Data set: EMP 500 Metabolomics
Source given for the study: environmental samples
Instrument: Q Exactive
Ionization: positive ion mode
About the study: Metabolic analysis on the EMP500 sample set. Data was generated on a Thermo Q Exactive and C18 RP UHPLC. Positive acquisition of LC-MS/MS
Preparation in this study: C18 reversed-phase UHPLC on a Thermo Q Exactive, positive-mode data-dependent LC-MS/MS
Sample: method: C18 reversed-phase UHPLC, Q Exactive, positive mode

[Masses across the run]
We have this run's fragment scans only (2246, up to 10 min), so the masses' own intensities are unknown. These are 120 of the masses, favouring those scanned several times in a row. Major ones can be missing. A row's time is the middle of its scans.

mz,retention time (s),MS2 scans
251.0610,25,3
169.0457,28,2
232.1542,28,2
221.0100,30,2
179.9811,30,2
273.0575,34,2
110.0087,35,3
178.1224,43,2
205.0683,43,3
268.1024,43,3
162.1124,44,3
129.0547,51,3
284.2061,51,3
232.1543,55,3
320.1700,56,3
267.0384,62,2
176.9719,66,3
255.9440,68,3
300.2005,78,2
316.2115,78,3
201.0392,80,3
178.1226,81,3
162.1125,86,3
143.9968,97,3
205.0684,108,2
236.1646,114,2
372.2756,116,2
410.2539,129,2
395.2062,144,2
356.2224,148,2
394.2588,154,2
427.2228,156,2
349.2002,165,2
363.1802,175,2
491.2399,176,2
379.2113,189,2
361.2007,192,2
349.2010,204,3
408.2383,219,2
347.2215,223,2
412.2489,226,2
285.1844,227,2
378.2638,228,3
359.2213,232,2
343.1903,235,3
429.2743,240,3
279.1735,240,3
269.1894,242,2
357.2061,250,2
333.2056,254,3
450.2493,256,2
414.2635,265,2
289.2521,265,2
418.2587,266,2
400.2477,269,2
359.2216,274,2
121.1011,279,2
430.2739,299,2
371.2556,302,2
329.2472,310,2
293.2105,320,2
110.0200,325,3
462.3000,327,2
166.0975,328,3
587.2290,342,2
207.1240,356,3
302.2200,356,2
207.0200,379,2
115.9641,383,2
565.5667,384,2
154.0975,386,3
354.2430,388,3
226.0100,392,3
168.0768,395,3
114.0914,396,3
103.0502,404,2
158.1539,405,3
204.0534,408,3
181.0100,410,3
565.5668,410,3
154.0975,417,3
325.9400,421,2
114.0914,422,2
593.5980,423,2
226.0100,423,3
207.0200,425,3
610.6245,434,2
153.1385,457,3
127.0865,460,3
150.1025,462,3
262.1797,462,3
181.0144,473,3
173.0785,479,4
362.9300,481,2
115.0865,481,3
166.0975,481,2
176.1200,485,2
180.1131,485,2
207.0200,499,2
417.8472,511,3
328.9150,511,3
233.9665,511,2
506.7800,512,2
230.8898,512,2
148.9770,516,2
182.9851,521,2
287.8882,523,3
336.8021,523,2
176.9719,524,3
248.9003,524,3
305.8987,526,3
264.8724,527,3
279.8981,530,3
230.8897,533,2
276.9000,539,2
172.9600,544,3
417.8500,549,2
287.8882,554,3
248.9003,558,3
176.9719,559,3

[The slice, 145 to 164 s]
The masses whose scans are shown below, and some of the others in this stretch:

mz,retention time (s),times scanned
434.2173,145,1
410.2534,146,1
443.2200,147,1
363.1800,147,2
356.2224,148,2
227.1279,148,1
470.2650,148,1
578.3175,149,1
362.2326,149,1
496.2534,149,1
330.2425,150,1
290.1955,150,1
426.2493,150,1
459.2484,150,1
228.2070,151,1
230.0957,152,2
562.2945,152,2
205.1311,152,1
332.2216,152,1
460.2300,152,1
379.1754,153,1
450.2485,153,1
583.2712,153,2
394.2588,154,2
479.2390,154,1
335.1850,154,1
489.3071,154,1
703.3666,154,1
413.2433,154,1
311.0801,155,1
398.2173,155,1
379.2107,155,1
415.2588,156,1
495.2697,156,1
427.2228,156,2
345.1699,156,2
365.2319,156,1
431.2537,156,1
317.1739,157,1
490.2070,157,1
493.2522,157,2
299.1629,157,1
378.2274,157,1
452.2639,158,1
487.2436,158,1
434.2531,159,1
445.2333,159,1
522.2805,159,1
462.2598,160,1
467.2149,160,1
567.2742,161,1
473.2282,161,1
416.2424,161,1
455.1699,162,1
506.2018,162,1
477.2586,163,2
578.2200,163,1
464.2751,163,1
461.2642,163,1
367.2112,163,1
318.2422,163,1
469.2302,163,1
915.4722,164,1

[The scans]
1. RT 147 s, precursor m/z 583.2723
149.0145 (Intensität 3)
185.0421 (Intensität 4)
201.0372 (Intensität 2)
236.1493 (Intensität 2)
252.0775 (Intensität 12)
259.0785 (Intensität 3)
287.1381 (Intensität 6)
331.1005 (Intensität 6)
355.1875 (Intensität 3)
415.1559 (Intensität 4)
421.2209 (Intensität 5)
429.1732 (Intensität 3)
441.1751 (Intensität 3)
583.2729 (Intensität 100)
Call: Ion formula probably C27H44NaO12+.
Annotated peaks:
  m/z 583.2729 C27H44NaO12+ precursor
  m/z 429.1732 C18H30NaO10+ loss of C9H14O2
  m/z 421.2209 C21H34NaO7+ loss of C6H10O5
  m/z 415.1559 C17H28NaO10+ loss of C10H16O2
  m/z 355.1875 C20H28NaO4+
  m/z 331.1005 C12H20NaO9+
  m/z 259.0785 C9H16NaO7+
  m/z 252.0775 C16H12O3+•
  m/z 201.0372 C6H10NaO6+
  m/z 185.0421 C6H10NaO5+

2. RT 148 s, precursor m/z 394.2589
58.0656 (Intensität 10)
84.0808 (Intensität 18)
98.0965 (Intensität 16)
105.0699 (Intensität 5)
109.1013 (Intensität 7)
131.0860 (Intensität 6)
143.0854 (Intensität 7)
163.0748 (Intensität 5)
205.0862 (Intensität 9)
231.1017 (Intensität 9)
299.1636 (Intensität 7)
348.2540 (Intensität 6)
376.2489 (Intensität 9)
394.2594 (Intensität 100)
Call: The ion is C22H36NO5+.
Annotated peaks:
  m/z 394.2594 C22H36NO5+ precursor
  m/z 376.2489 C22H34NO4+ loss of H2O
  m/z 348.2540 C21H34NO3+ loss of CH2O2
  m/z 299.1636 C19H23O3+
  m/z 205.0862 C12H13O3+ loss of C10H23NO2
  m/z 163.0748 C10H11O2+
  m/z 143.0854 C11H11+
  m/z 109.1013 C8H13+
  m/z 105.0699 C8H9+
  m/z 98.0965 C6H12N+
  m/z 84.0808 C5H10N+
  m/z 58.0656 C3H8N+

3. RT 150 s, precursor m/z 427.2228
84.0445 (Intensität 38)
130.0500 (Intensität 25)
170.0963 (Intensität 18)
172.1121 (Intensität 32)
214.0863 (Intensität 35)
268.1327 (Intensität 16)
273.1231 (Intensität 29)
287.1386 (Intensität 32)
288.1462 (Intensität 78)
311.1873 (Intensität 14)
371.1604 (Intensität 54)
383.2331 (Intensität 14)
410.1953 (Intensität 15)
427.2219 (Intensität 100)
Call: Ion C24H31N2O5+, likely [M+H]+ of C24H30N2O5; structure open.
Annotated peaks:
  m/z 427.2219 C24H31N2O5+ precursor
  m/z 410.1953 C24H28NO5+ loss of NH3
  m/z 383.2331 C23H31N2O3+ loss of CO2
  m/z 371.1604 C20H23N2O5+ loss of C4H8
  m/z 311.1873 C20H25NO2+•
  m/z 288.1462 C16H20N2O3+•
  m/z 287.1386 C16H19N2O3+ loss of C8H12O2
  m/z 273.1231 C15H17N2O3+ loss of C9H14O2
  m/z 268.1327 C17H18NO2+ loss of C7H13NO3
  m/z 214.0863 C13H12NO2+
  m/z 172.1121 C12H14N+
  m/z 170.0963 C12H12N+
  m/z 130.0500 C5H8NO3+
  m/z 84.0445 C4H6NO+

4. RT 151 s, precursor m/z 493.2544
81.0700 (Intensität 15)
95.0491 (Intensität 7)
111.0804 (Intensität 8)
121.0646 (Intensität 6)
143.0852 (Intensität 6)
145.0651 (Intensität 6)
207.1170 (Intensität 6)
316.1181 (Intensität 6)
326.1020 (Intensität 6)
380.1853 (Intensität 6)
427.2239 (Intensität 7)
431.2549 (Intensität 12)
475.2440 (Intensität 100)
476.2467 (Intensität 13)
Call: Ion formula probably C25H37N2O8+.
Annotated peaks:
  m/z 475.2440 C25H35N2O7+ loss of H2O
  m/z 431.2549 C24H35N2O5+ loss of CH2O3
  m/z 427.2239 C24H31N2O5+
  m/z 380.1853 C23H26NO4+
  m/z 316.1181 C17H18NO5+ loss of C8H19NO3
  m/z 207.1170 C16H15+
  m/z 145.0651 C10H9O+
  m/z 143.0852 C11H11+
  m/z 121.0646 C8H9O+
  m/z 111.0804 C7H11O+
  m/z 95.0491 C6H7O+
  m/z 81.0700 C6H9+

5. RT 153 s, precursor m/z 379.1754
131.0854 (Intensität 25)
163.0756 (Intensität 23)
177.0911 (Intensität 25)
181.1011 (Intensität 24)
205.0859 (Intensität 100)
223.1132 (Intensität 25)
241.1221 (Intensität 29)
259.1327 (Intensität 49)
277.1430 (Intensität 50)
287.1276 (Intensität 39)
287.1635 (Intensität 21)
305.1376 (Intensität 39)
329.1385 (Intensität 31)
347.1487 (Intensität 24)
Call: Ion C20H27O7+, likely [M+H]+ of C20H26O7; structure open.
Structure candidates for C20H26O7 [M+H]+, most likely first:
  COC(=O)CC1OC(=O)C=C2C3(C)CCCC(C)(C(C)=O)C3C(O)C3OC213, p=0.16
  Abybetaomicin L, COC1C2C(O)C3OC45C(=C(O)C(C)CC(C)C(=O)C14)C(=O)OC25CC3C, p=0.07
  Chaparrinone, CC1=CC(=O)C(O)C2(C)C1CC1OC(=O)CC3C(C)C(O)C4(O)OCC13C42, p=0.04
  C=C(C)C1CC(=O)CC2OC(C)(CC2=O)CC2OC(=O)C3(OC23)C(OC)C1 (in silico), p=0.03
  none of these, p=0.70
Annotated peaks:
  m/z 347.1487 C19H23O6+ loss of CH4O
  m/z 329.1385 C19H21O5+
  m/z 305.1376 C17H21O5+ loss of C3H6O2
  m/z 287.1635 C18H23O3+ loss of C2H4O4
  m/z 287.1276 C17H19O4+ loss of C3H8O3
  m/z 277.1430 C16H21O4+ loss of C4H6O3
  m/z 259.1327 C16H19O3+ loss of C4H8O4
  m/z 241.1221 C16H17O2+ loss of C4H10O5
  m/z 205.0859 C12H13O3+ loss of C8H14O4
  m/z 181.1011 C14H13+ loss of C6H14O7
  m/z 177.0911 C11H13O2+
  m/z 163.0756 C10H11O2+

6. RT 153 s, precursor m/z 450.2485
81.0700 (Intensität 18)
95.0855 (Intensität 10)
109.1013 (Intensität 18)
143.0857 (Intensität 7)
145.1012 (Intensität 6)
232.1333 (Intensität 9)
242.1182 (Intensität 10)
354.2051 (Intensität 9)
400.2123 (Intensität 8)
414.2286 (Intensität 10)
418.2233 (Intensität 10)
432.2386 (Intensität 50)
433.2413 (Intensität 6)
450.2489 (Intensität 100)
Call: Ion formula probably C24H36NO7+.
Annotated peaks:
  m/z 450.2489 C24H36NO7+ precursor
  m/z 432.2386 C24H34NO6+ loss of H2O
  m/z 418.2233 C23H32NO6+ loss of CH4O
  m/z 414.2286 C24H32NO5+ loss of 2 H2O
  m/z 400.2123 C23H30NO5+
  m/z 354.2051 C22H28NO3+
  m/z 242.1182 C15H16NO2+
  m/z 232.1333 C14H18NO2+
  m/z 143.0857 C11H11+
  m/z 109.1013 C8H13+
  m/z 95.0855 C7H11+
  m/z 81.0700 C6H9+

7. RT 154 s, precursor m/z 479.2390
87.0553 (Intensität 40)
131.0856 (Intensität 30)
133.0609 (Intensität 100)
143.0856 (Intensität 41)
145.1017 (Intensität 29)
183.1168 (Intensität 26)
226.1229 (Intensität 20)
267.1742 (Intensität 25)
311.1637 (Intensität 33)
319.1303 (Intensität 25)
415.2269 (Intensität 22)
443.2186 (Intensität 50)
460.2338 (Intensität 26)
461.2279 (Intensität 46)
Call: Neutral losses: H2O to 461.2279, 2 H2O to 443.2186. Formula candidates: C24H35N2O8+, score 0.61; C25H39N2O3S2+, score 0.16. The first would be C24H34N2O8 as [M+H]+. Assuming C24H35N2O8+: peaks explained: 461.2279 C24H33N2O7+, 443.2186 C24H31N2O6+, 319.1303 C16H19N2O5+, 311.1637 C20H23O3+, 267.1742 C19H23O+, 226.1229 C15H16NO+, 183.1168 C14H15+, 143.0856 C11H11+, 133.0609 C4H9N2O3+, 87.0553 C3H7N2O+. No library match.

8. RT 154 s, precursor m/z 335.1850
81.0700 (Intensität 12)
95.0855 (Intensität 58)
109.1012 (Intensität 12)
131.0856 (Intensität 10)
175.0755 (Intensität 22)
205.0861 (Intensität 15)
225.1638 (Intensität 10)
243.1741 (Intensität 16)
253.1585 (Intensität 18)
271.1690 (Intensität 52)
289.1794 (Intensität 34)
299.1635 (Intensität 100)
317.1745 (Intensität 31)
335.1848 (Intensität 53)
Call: The ion is C19H27O5+.
Annotated peaks:
  m/z 335.1848 C19H27O5+ precursor
  m/z 317.1745 C19H25O4+ loss of H2O
  m/z 299.1635 C19H23O3+ loss of 2 H2O
  m/z 289.1794 C18H25O3+ loss of CH2O2
  m/z 271.1690 C18H23O2+ loss of CH2O2 + H2O
  m/z 253.1585 C18H21O+
  m/z 243.1741 C17H23O+ loss of C2H4O4
  m/z 225.1638 C17H21+ loss of C2H6O5
  m/z 205.0861 C12H13O3+ loss of C7H14O2
  m/z 175.0755 C11H11O2+ loss of C8H16O3
  m/z 109.1012 C8H13+
  m/z 95.0855 C7H11+
  m/z 81.0700 C6H9+

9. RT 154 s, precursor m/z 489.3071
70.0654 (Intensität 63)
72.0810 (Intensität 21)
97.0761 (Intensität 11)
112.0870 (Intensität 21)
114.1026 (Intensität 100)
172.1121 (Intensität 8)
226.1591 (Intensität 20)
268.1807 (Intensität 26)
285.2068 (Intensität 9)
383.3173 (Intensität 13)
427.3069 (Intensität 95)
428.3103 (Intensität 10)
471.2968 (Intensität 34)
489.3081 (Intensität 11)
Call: Ion formula probably C26H41N4O5+.
Annotated peaks:
  m/z 489.3081 C26H41N4O5+ precursor
  m/z 471.2968 C26H39N4O4+ loss of H2O
  m/z 427.3069 C25H39N4O2+ loss of CH2O3
  m/z 383.3173 C24H39N4+ loss of C2H2O5
  m/z 268.1807 C17H22N3+
  m/z 226.1591 C16H20N+
  m/z 172.1121 C12H14N+
  m/z 114.1026 C5H12N3+
  m/z 112.0870 C5H10N3+
  m/z 97.0761 C5H9N2+
  m/z 72.0810 C4H10N+
  m/z 70.0654 C4H8N+

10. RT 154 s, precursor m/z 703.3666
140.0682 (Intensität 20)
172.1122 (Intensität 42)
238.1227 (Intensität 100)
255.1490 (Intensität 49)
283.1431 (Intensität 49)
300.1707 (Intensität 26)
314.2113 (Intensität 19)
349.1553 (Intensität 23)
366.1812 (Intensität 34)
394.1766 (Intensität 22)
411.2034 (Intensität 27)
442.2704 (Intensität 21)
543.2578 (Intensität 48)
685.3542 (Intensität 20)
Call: By mass alone: 172.1122 C12H14N+. No confident formula. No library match.

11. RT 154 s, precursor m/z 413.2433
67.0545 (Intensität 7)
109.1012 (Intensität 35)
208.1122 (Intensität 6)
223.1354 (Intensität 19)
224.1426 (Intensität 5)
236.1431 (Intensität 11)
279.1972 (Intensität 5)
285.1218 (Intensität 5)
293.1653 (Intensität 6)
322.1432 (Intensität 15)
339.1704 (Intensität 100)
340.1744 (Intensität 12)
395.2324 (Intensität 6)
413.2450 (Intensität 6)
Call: Ion C24H33N2O4+, likely [M+H]+ of C24H32N2O4; structure open.
Annotated peaks:
  m/z 413.2450 C24H33N2O4+ precursor
  m/z 395.2324 C24H31N2O3+ loss of H2O
  m/z 339.1704 C20H23N2O3+ loss of C4H10O
  m/z 293.1653 C19H21N2O+ loss of C5H12O3
  m/z 236.1431 C17H18N+ loss of C7H15NO4
  m/z 224.1426 C16H18N+ loss of C8H15NO4
  m/z 223.1354 C16H17N+•
  m/z 208.1122 C15H14N+
  m/z 109.1012 C8H13+
  m/z 67.0545 C5H7+

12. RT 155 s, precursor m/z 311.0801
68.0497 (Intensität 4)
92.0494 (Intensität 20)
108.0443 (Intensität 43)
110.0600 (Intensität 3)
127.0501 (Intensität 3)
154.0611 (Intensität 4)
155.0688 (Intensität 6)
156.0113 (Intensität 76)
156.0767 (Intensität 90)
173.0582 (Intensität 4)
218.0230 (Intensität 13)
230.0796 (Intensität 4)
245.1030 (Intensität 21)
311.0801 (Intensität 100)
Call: [M+H]+ of Sulfadimethoxine (C12H14N4O4S); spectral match. COc1cc(NS(=O)(=O)c2ccc(N)cc2)nc(OC)n1 The spectrum does not separate it from Sulfadoxine (COc1ncnc(NS(=O)(=O)c2ccc(N)cc2)c1OC). Class: Benzene and substituted derivatives.
Annotated peaks:
  m/z 311.0801 C12H15N4O4S+ precursor
  m/z 245.1030 C12H13N4O2+ loss of H2O2S
  m/z 218.0230 C6H8N3O4S+ loss of C6H7N
  m/z 156.0767 C6H10N3O2+ loss of C6H5NO2S
  m/z 156.0113 C6H6NO2S+ loss of C6H9N3O2
  m/z 154.0611 C6H8N3O2+ loss of C6H7NO2S
  m/z 127.0501 C5H7N2O2+ loss of C7H8N2O2S
  m/z 110.0600 C6H8NO+
  m/z 108.0443 C6H6NO+
  m/z 92.0494 C6H6N+

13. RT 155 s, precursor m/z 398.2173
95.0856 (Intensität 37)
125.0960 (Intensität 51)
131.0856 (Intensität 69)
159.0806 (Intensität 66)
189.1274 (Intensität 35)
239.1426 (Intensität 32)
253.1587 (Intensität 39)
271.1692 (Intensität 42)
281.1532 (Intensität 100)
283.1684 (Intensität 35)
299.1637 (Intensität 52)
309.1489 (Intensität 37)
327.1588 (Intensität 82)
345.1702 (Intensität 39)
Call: Ion formula probably C20H32NO7+.
Annotated peaks:
  m/z 345.1702 C20H25O5+ loss of 2 H2O + NH3
  m/z 327.1588 C20H23O4+
  m/z 309.1489 C20H21O3+
  m/z 299.1637 C19H23O3+
  m/z 283.1684 C19H23O2+
  m/z 281.1532 C19H21O2+
  m/z 271.1692 C18H23O2+
  m/z 253.1587 C18H21O+
  m/z 239.1426 C17H19O+
  m/z 189.1274 C13H17O+
  m/z 159.0806 C11H11O+
  m/z 125.0960 C8H13O+
  m/z 95.0856 C7H11+

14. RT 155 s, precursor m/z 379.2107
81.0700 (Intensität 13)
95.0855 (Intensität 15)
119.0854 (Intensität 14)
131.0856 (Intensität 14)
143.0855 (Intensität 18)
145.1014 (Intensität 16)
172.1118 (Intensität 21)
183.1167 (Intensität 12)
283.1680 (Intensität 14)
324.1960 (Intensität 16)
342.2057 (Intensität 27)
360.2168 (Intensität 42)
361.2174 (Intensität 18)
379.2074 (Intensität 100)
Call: By mass alone: 172.1118 C12H14N+, 143.0855 C11H11+, 119.0854 C9H11+, 95.0855 C7H11+, 81.0700 C6H9+. No confident formula. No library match.

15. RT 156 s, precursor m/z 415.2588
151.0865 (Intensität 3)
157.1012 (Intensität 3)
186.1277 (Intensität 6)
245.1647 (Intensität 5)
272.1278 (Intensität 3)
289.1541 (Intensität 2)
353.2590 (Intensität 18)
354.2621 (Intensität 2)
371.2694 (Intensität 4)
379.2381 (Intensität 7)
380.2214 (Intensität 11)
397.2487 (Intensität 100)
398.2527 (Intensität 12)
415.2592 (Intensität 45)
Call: Ion C24H35N2O4+, likely [M+H]+ of C24H34N2O4; structure open.
Annotated peaks:
  m/z 415.2592 C24H35N2O4+ precursor
  m/z 397.2487 C24H33N2O3+ loss of H2O
  m/z 380.2214 C24H30NO3+ loss of H2O + NH3
  m/z 379.2381 C24H31N2O2+ loss of 2 H2O
  m/z 371.2694 C23H35N2O2+ loss of CO2
  m/z 353.2590 C23H33N2O+ loss of CH2O3
  m/z 245.1647 C15H21N2O+ loss of C9H14O3
  m/z 186.1277 C13H16N+

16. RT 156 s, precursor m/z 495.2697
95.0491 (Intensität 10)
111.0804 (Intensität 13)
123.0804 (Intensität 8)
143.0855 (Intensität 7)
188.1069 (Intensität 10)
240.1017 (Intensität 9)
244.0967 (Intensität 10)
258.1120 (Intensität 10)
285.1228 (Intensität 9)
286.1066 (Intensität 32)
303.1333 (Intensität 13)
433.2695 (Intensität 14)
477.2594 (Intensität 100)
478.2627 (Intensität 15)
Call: Ion formula probably C25H39N2O8+. Another ion of the same compound would help confirm this.
Annotated peaks:
  m/z 477.2594 C25H37N2O7+ loss of H2O
  m/z 433.2695 C24H37N2O5+ loss of CH2O3
  m/z 303.1333 C16H19N2O4+ loss of C9H20O4
  m/z 258.1120 C15H16NO3+
  m/z 244.0967 C14H14NO3+
  m/z 240.1017 C15H14NO2+
  m/z 188.1069 C12H14NO+
  m/z 143.0855 C11H11+
  m/z 123.0804 C8H11O+
  m/z 111.0804 C7H11O+
  m/z 95.0491 C6H7O+

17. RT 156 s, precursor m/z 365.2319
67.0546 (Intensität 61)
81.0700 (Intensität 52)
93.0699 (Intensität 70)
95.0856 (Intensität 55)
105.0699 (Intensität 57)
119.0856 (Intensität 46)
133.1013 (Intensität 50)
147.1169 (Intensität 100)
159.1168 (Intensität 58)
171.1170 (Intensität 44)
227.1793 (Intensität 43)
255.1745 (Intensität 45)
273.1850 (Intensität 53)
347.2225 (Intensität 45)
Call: The ion is C21H33O5+.
Annotated peaks:
  m/z 347.2225 C21H31O4+ loss of H2O
  m/z 273.1850 C18H25O2+ loss of C3H8O3
  m/z 255.1745 C18H23O+
  m/z 227.1793 C17H23+ loss of C4H10O5
  m/z 171.1170 C13H15+ loss of C8H18O5
  m/z 159.1168 C12H15+
  m/z 147.1169 C11H15+
  m/z 133.1013 C10H13+
  m/z 119.0856 C9H11+
  m/z 105.0699 C8H9+
  m/z 95.0856 C7H11+
  m/z 93.0699 C7H9+
  m/z 81.0700 C6H9+
  m/z 67.0546 C5H7+

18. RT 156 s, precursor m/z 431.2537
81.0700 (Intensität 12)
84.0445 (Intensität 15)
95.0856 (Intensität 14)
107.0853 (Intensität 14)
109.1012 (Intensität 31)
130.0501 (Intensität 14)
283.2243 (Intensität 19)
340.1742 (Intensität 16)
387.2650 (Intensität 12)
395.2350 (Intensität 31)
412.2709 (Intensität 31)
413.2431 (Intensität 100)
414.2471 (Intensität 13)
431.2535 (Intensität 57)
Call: Ion formula probably C24H35N2O5+.
Annotated peaks:
  m/z 431.2535 C24H35N2O5+ precursor
  m/z 413.2431 C24H33N2O4+ loss of H2O
  m/z 387.2650 C23H35N2O3+ loss of CO2
  m/z 130.0501 C5H8NO3+
  m/z 109.1012 C8H13+
  m/z 107.0853 C8H11+
  m/z 95.0856 C7H11+
  m/z 84.0445 C4H6NO+
  m/z 81.0700 C6H9+

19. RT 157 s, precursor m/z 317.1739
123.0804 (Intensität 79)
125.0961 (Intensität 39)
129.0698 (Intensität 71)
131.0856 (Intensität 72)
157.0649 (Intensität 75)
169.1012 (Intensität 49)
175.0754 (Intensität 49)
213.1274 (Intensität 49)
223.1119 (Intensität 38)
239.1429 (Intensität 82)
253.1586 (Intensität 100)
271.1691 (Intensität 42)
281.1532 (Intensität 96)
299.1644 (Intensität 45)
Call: The ion is C19H25O4+.
Annotated peaks:
  m/z 299.1644 C19H23O3+ loss of H2O
  m/z 281.1532 C19H21O2+ loss of 2 H2O
  m/z 271.1691 C18H23O2+ loss of CH2O2
  m/z 253.1586 C18H21O+ loss of CH2O2 + H2O
  m/z 239.1429 C17H19O+ loss of C2H6O3
  m/z 223.1119 C16H15O+
  m/z 213.1274 C15H17O+ loss of C4H8O3
  m/z 175.0754 C11H11O2+ loss of C8H14O2
  m/z 169.1012 C13H13+ loss of C6H12O4
  m/z 157.0649 C11H9O+ loss of C8H16O3
  m/z 129.0698 C10H9+ loss of C9H16O4
  m/z 125.0961 C8H13O+ loss of C11H12O3
  m/z 123.0804 C8H11O+ loss of C11H14O3

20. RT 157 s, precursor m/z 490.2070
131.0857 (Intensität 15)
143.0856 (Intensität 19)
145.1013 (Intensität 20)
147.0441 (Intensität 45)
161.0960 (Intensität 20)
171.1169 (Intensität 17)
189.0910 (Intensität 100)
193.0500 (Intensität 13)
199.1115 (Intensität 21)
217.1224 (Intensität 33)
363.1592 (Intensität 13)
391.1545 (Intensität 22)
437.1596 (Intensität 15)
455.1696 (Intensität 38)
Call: Ion formula probably C25H32NO9+.
Annotated peaks:
  m/z 455.1696 C25H27O8+ loss of H2O + NH3
  m/z 437.1596 C25H25O7+ loss of 2 H2O + NH3
  m/z 391.1545 C24H23O5+
  m/z 363.1592 C23H23O4+
  m/z 217.1224 C14H17O2+
  m/z 199.1115 C14H15O+
  m/z 193.0500 C10H9O4+
  m/z 189.0910 C12H13O2+
  m/z 171.1169 C13H15+
  m/z 161.0960 C11H13O+
  m/z 147.0441 C9H7O2+
  m/z 143.0856 C11H11+

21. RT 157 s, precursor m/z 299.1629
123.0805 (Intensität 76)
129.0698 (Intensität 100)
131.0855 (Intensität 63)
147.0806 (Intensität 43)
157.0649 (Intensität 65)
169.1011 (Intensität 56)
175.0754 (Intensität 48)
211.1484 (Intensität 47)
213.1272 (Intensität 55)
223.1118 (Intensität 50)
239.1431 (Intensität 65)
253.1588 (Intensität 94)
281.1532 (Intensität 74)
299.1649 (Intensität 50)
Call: The ion is C19H23O3+.
Annotated peaks:
  m/z 299.1649 C19H23O3+ precursor
  m/z 281.1532 C19H21O2+ loss of H2O
  m/z 253.1588 C18H21O+ loss of CH2O2
  m/z 239.1431 C17H19O+ loss of C2H4O2
  m/z 223.1118 C16H15O+ loss of C3H8O2
  m/z 213.1272 C15H17O+ loss of C4H6O2
  m/z 211.1484 C16H19+ loss of C3H4O3
  m/z 175.0754 C11H11O2+ loss of C8H12O
  m/z 169.1011 C13H13+ loss of C6H10O3
  m/z 157.0649 C11H9O+ loss of C8H14O2
  m/z 147.0806 C10H11O+ loss of C9H12O2
  m/z 129.0698 C10H9+ loss of C9H14O3
  m/z 123.0805 C8H11O+ loss of C11H12O2

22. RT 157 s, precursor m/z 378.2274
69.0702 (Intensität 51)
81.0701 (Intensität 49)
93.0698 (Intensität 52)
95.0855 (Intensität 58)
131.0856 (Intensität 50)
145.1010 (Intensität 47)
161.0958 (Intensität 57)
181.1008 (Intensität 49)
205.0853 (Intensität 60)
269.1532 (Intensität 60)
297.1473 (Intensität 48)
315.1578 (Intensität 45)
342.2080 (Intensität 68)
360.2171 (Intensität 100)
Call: Ion formula probably C21H32NO5+.
Annotated peaks:
  m/z 360.2171 C21H30NO4+ loss of H2O
  m/z 342.2080 C21H28NO3+ loss of 2 H2O
  m/z 315.1578 C19H23O4+
  m/z 297.1473 C19H21O3+
  m/z 269.1532 C18H21O2+
  m/z 205.0853 C12H13O3+ loss of C9H19NO2
  m/z 181.1008 C14H13+
  m/z 161.0958 C11H13O+
  m/z 95.0855 C7H11+
  m/z 93.0698 C7H9+
  m/z 81.0701 C6H9+
  m/z 69.0702 C5H9+

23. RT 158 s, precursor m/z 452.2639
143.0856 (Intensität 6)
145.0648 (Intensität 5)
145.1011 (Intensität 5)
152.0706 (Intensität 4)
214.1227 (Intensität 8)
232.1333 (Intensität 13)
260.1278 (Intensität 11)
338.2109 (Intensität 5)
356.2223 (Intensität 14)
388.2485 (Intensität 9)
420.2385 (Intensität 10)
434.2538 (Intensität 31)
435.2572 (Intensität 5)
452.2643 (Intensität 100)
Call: Ion C24H38NO7+, likely [M+H]+ of C24H37NO7; structure open.
Annotated peaks:
  m/z 452.2643 C24H38NO7+ precursor
  m/z 434.2538 C24H36NO6+ loss of H2O
  m/z 420.2385 C23H34NO6+ loss of CH4O
  m/z 388.2485 C23H34NO4+ loss of CH2O2 + H2O
  m/z 356.2223 C22H30NO3+
  m/z 338.2109 C22H28NO2+
  m/z 260.1278 C15H18NO3+ loss of C9H20O4
  m/z 232.1333 C14H18NO2+
  m/z 214.1227 C14H16NO+
  m/z 152.0706 C8H10NO2+
  m/z 145.0648 C10H9O+
  m/z 143.0856 C11H11+

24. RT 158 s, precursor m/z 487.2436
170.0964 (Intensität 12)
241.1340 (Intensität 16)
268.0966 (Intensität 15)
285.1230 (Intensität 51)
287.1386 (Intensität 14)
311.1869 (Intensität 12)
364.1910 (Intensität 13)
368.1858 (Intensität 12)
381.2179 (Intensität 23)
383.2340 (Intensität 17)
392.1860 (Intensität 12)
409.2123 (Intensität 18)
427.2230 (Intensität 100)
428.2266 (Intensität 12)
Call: Ion C26H35N2O7+, likely [M+H]+ of C26H34N2O7; structure open.
Annotated peaks:
  m/z 427.2230 C24H31N2O5+ loss of C2H4O2
  m/z 409.2123 C24H29N2O4+ loss of C2H6O3
  m/z 392.1860 C24H26NO4+
  m/z 383.2340 C23H31N2O3+ loss of C3H4O4
  m/z 381.2179 C23H29N2O3+ loss of C3H6O4
  m/z 368.1858 C22H26NO4+ loss of C4H9NO3
  m/z 364.1910 C23H26NO3+ loss of C3H9NO4
  m/z 311.1869 C20H25NO2+•
  m/z 287.1386 C16H19N2O3+
  m/z 285.1230 C16H17N2O3+
  m/z 268.0966 C16H14NO3+
  m/z 241.1340 C15H17N2O+
  m/z 170.0964 C12H12N+

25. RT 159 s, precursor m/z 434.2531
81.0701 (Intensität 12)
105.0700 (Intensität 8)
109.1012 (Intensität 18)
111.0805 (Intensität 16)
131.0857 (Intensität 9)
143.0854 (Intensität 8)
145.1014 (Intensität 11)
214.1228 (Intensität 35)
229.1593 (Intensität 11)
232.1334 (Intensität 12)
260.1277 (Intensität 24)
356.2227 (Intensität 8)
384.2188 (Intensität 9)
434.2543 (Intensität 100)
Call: Comes out with scan 23, and together they fit one molecule, C24H37NO7, as [M+H]+ there and [M+H-H2O]+ here. The ion is then C24H36NO6+.
Annotated peaks:
  m/z 434.2543 C24H36NO6+ precursor
  m/z 356.2227 C22H30NO3+ loss of C2H6O3
  m/z 260.1277 C15H18NO3+ loss of C9H18O3
  m/z 232.1334 C14H18NO2+
  m/z 229.1593 C16H21O+
  m/z 214.1228 C14H16NO+
  m/z 143.0854 C11H11+
  m/z 111.0805 C7H11O+
  m/z 109.1012 C8H13+
  m/z 105.0700 C8H9+
  m/z 81.0701 C6H9+

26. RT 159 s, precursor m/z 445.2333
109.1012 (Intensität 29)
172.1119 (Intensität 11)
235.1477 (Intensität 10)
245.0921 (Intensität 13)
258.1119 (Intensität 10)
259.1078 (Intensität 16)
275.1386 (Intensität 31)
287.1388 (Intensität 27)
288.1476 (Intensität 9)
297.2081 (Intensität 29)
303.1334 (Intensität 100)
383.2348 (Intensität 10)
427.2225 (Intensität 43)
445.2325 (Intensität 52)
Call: The ion is C24H33N2O6+.
Annotated peaks:
  m/z 445.2325 C24H33N2O6+ precursor
  m/z 427.2225 C24H31N2O5+ loss of H2O
  m/z 303.1334 C16H19N2O4+ loss of C8H14O2
  m/z 297.2081 C20H27NO+•
  m/z 287.1388 C16H19N2O3+ loss of C8H14O3
  m/z 275.1386 C15H19N2O3+ loss of C9H14O3
  m/z 259.1078 C14H15N2O3+ loss of C10H18O3
  m/z 258.1119 C15H16NO3+ loss of C9H17NO3
  m/z 245.0921 C13H13N2O3+
  m/z 235.1477 C18H19+
  m/z 172.1119 C12H14N+
  m/z 109.1012 C8H13+

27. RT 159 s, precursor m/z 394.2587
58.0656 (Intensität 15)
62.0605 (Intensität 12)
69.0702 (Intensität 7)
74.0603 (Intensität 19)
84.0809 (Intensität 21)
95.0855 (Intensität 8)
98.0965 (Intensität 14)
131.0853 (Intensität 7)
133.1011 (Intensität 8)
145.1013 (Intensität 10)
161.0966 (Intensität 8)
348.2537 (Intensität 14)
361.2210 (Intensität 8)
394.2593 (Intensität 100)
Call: The ion is C22H36NO5+.
Annotated peaks:
  m/z 394.2593 C22H36NO5+ precursor
  m/z 348.2537 C21H34NO3+ loss of CH2O2
  m/z 161.0966 C11H13O+
  m/z 133.1011 C10H13+
  m/z 98.0965 C6H12N+
  m/z 95.0855 C7H11+
  m/z 84.0809 C5H10N+
  m/z 74.0603 C3H8NO+
  m/z 69.0702 C5H9+
  m/z 62.0605 C2H8NO+
  m/z 58.0656 C3H8N+

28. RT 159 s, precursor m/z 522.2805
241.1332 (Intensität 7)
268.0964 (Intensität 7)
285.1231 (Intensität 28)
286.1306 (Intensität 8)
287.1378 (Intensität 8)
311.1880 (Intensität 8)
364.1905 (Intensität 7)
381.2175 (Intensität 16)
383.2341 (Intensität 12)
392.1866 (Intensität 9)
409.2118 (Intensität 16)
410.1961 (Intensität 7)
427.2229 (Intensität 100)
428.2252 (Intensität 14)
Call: Ion formula probably C26H40N3O8+.
Annotated peaks:
  m/z 427.2229 C24H31N2O5+
  m/z 410.1961 C24H28NO5+
  m/z 409.2118 C24H29N2O4+
  m/z 392.1866 C24H26NO4+
  m/z 383.2341 C23H31N2O3+ loss of C3H9NO5
  m/z 381.2175 C23H29N2O3+
  m/z 364.1905 C23H26NO3+
  m/z 287.1378 C16H19N2O3+
  m/z 285.1231 C16H17N2O3+
  m/z 268.0964 C16H14NO3+
  m/z 241.1332 C15H17N2O+

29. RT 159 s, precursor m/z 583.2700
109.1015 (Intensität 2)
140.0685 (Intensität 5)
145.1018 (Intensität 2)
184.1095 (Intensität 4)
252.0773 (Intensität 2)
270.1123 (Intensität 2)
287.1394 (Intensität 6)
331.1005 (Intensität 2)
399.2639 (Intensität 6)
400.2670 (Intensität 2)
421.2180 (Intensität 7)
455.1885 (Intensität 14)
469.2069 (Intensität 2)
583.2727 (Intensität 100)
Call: Neutral losses: C6H10O5 to 421.2180. By mass alone: 109.1015 C8H13+. No confident formula. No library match.

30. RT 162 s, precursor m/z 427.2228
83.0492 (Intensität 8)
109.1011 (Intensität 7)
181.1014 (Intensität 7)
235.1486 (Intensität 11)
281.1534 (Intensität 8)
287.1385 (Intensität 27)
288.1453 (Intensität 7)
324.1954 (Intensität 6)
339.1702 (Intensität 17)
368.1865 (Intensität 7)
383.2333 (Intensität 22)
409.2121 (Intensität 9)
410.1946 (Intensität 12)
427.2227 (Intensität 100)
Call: The ion is C24H31N2O5+.
Annotated peaks:
  m/z 427.2227 C24H31N2O5+ precursor
  m/z 410.1946 C24H28NO5+ loss of NH3
  m/z 409.2121 C24H29N2O4+ loss of H2O
  m/z 383.2333 C23H31N2O3+ loss of CO2
  m/z 368.1865 C22H26NO4+ loss of C2H5NO
  m/z 339.1702 C20H23N2O3+ loss of C4H8O2
  m/z 324.1954 C21H26NO2+ loss of C3H5NO3
  m/z 287.1385 C16H19N2O3+ loss of C8H12O2
  m/z 281.1534 C19H21O2+ loss of C5H10N2O3
  m/z 235.1486 C18H19+ loss of C6H12N2O5
  m/z 181.1014 C14H13+
  m/z 109.1011 C8H13+
  m/z 83.0492 C5H7O+

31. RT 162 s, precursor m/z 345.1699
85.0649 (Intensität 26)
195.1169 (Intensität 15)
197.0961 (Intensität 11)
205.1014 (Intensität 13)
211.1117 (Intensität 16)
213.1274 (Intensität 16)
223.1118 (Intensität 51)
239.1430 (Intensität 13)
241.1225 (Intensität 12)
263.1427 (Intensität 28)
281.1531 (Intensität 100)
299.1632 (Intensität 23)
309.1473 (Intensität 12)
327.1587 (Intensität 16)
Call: Ion C20H25O5+, likely [M+H]+ of C20H24O5; structure open.
Annotated peaks:
  m/z 327.1587 C20H23O4+ loss of H2O
  m/z 309.1473 C20H21O3+ loss of 2 H2O
  m/z 299.1632 C19H23O3+ loss of CH2O2
  m/z 281.1531 C19H21O2+ loss of CH2O2 + H2O
  m/z 263.1427 C19H19O+
  m/z 241.1225 C16H17O2+ loss of C4H8O3
  m/z 239.1430 C17H19O+ loss of C3H6O4
  m/z 223.1118 C16H15O+ loss of C4H10O4
  m/z 213.1274 C15H17O+ loss of C5H8O4
  m/z 211.1117 C15H15O+ loss of C5H10O4
  m/z 197.0961 C14H13O+ loss of C6H12O4
  m/z 195.1169 C15H15+ loss of C5H10O5
  m/z 85.0649 C5H9O+

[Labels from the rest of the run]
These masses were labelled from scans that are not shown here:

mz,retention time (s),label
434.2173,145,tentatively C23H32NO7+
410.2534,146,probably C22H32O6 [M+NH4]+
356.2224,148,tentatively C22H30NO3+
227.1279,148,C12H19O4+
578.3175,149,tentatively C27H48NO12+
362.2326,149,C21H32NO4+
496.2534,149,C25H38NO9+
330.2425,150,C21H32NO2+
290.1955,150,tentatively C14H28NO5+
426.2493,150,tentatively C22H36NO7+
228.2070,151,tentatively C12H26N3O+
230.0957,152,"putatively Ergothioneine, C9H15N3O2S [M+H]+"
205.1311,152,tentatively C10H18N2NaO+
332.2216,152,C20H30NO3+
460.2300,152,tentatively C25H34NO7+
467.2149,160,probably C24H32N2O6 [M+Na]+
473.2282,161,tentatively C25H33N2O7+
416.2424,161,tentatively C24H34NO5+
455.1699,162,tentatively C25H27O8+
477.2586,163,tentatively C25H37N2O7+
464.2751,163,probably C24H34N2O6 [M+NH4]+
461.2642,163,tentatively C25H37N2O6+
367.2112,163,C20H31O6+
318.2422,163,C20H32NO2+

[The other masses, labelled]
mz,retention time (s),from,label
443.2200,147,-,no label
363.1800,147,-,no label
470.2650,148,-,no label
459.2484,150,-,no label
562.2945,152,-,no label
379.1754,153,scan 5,probably C20H26O7 [M+H]+
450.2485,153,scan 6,tentatively C24H36NO7+
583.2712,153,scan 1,tentatively C27H44NaO12+
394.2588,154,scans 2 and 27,C22H36NO5+
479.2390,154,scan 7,no label
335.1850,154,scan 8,C19H27O5+
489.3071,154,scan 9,tentatively C26H41N4O5+
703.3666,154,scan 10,no label
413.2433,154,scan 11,probably C24H32N2O4 [M+H]+
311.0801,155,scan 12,"putatively Sulfadimethoxine or an isomer, C12H14N4O4S [M+H]+, often an added standard"
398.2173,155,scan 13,tentatively C20H32NO7+
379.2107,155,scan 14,no label
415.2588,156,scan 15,probably C24H34N2O4 [M+H]+
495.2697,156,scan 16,tentatively C25H39N2O8+
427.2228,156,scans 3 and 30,probably C24H30N2O5 [M+H]+
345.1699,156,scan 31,probably C20H24O5 [M+H]+
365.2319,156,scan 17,C21H33O5+
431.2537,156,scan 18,tentatively C24H35N2O5+
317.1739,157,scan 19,C19H25O4+
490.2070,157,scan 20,tentatively C25H32NO9+
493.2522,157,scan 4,tentatively C25H37N2O8+
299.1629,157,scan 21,C19H23O3+
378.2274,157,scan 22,tentatively C21H32NO5+
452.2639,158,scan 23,probably C24H37NO7 [M+H]+
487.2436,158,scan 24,probably C26H34N2O7 [M+H]+
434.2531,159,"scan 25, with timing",probably [M+H-H2O]+ of the molecule that gives 452.2639 (C24H37NO7)
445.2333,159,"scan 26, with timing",probably [M+H]+ of the molecule that gives 467.2149 (C24H32N2O6)
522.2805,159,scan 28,tentatively C26H40N3O8+
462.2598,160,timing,probably [M+NH4]+ of the molecule that gives 467.2149 (C24H32N2O6)
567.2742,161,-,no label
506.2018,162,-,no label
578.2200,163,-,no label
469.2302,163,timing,probably [M+Na]+ of the molecule that gives 464.2751 (C24H34N2O6)
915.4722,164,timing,probably [2M+Na]+ of the molecule that gives 464.2751 (C24H34N2O6)

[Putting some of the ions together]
- At 158 s, 2 masses probably come from one molecule, C24H37NO7: 452.2639 [M+H]+ and 434.2531 [M+H-H2O]+.
- At 160 s, 3 masses probably come from one molecule, C24H32N2O6: 467.2149 [M+Na]+, 445.2333 [M+H]+ and 462.2598 [M+NH4]+.
- At 163 s, 3 masses probably come from one molecule, C24H34N2O6: 464.2751 [M+NH4]+, 469.2302 [M+Na]+ and 915.4722 [2M+Na]+.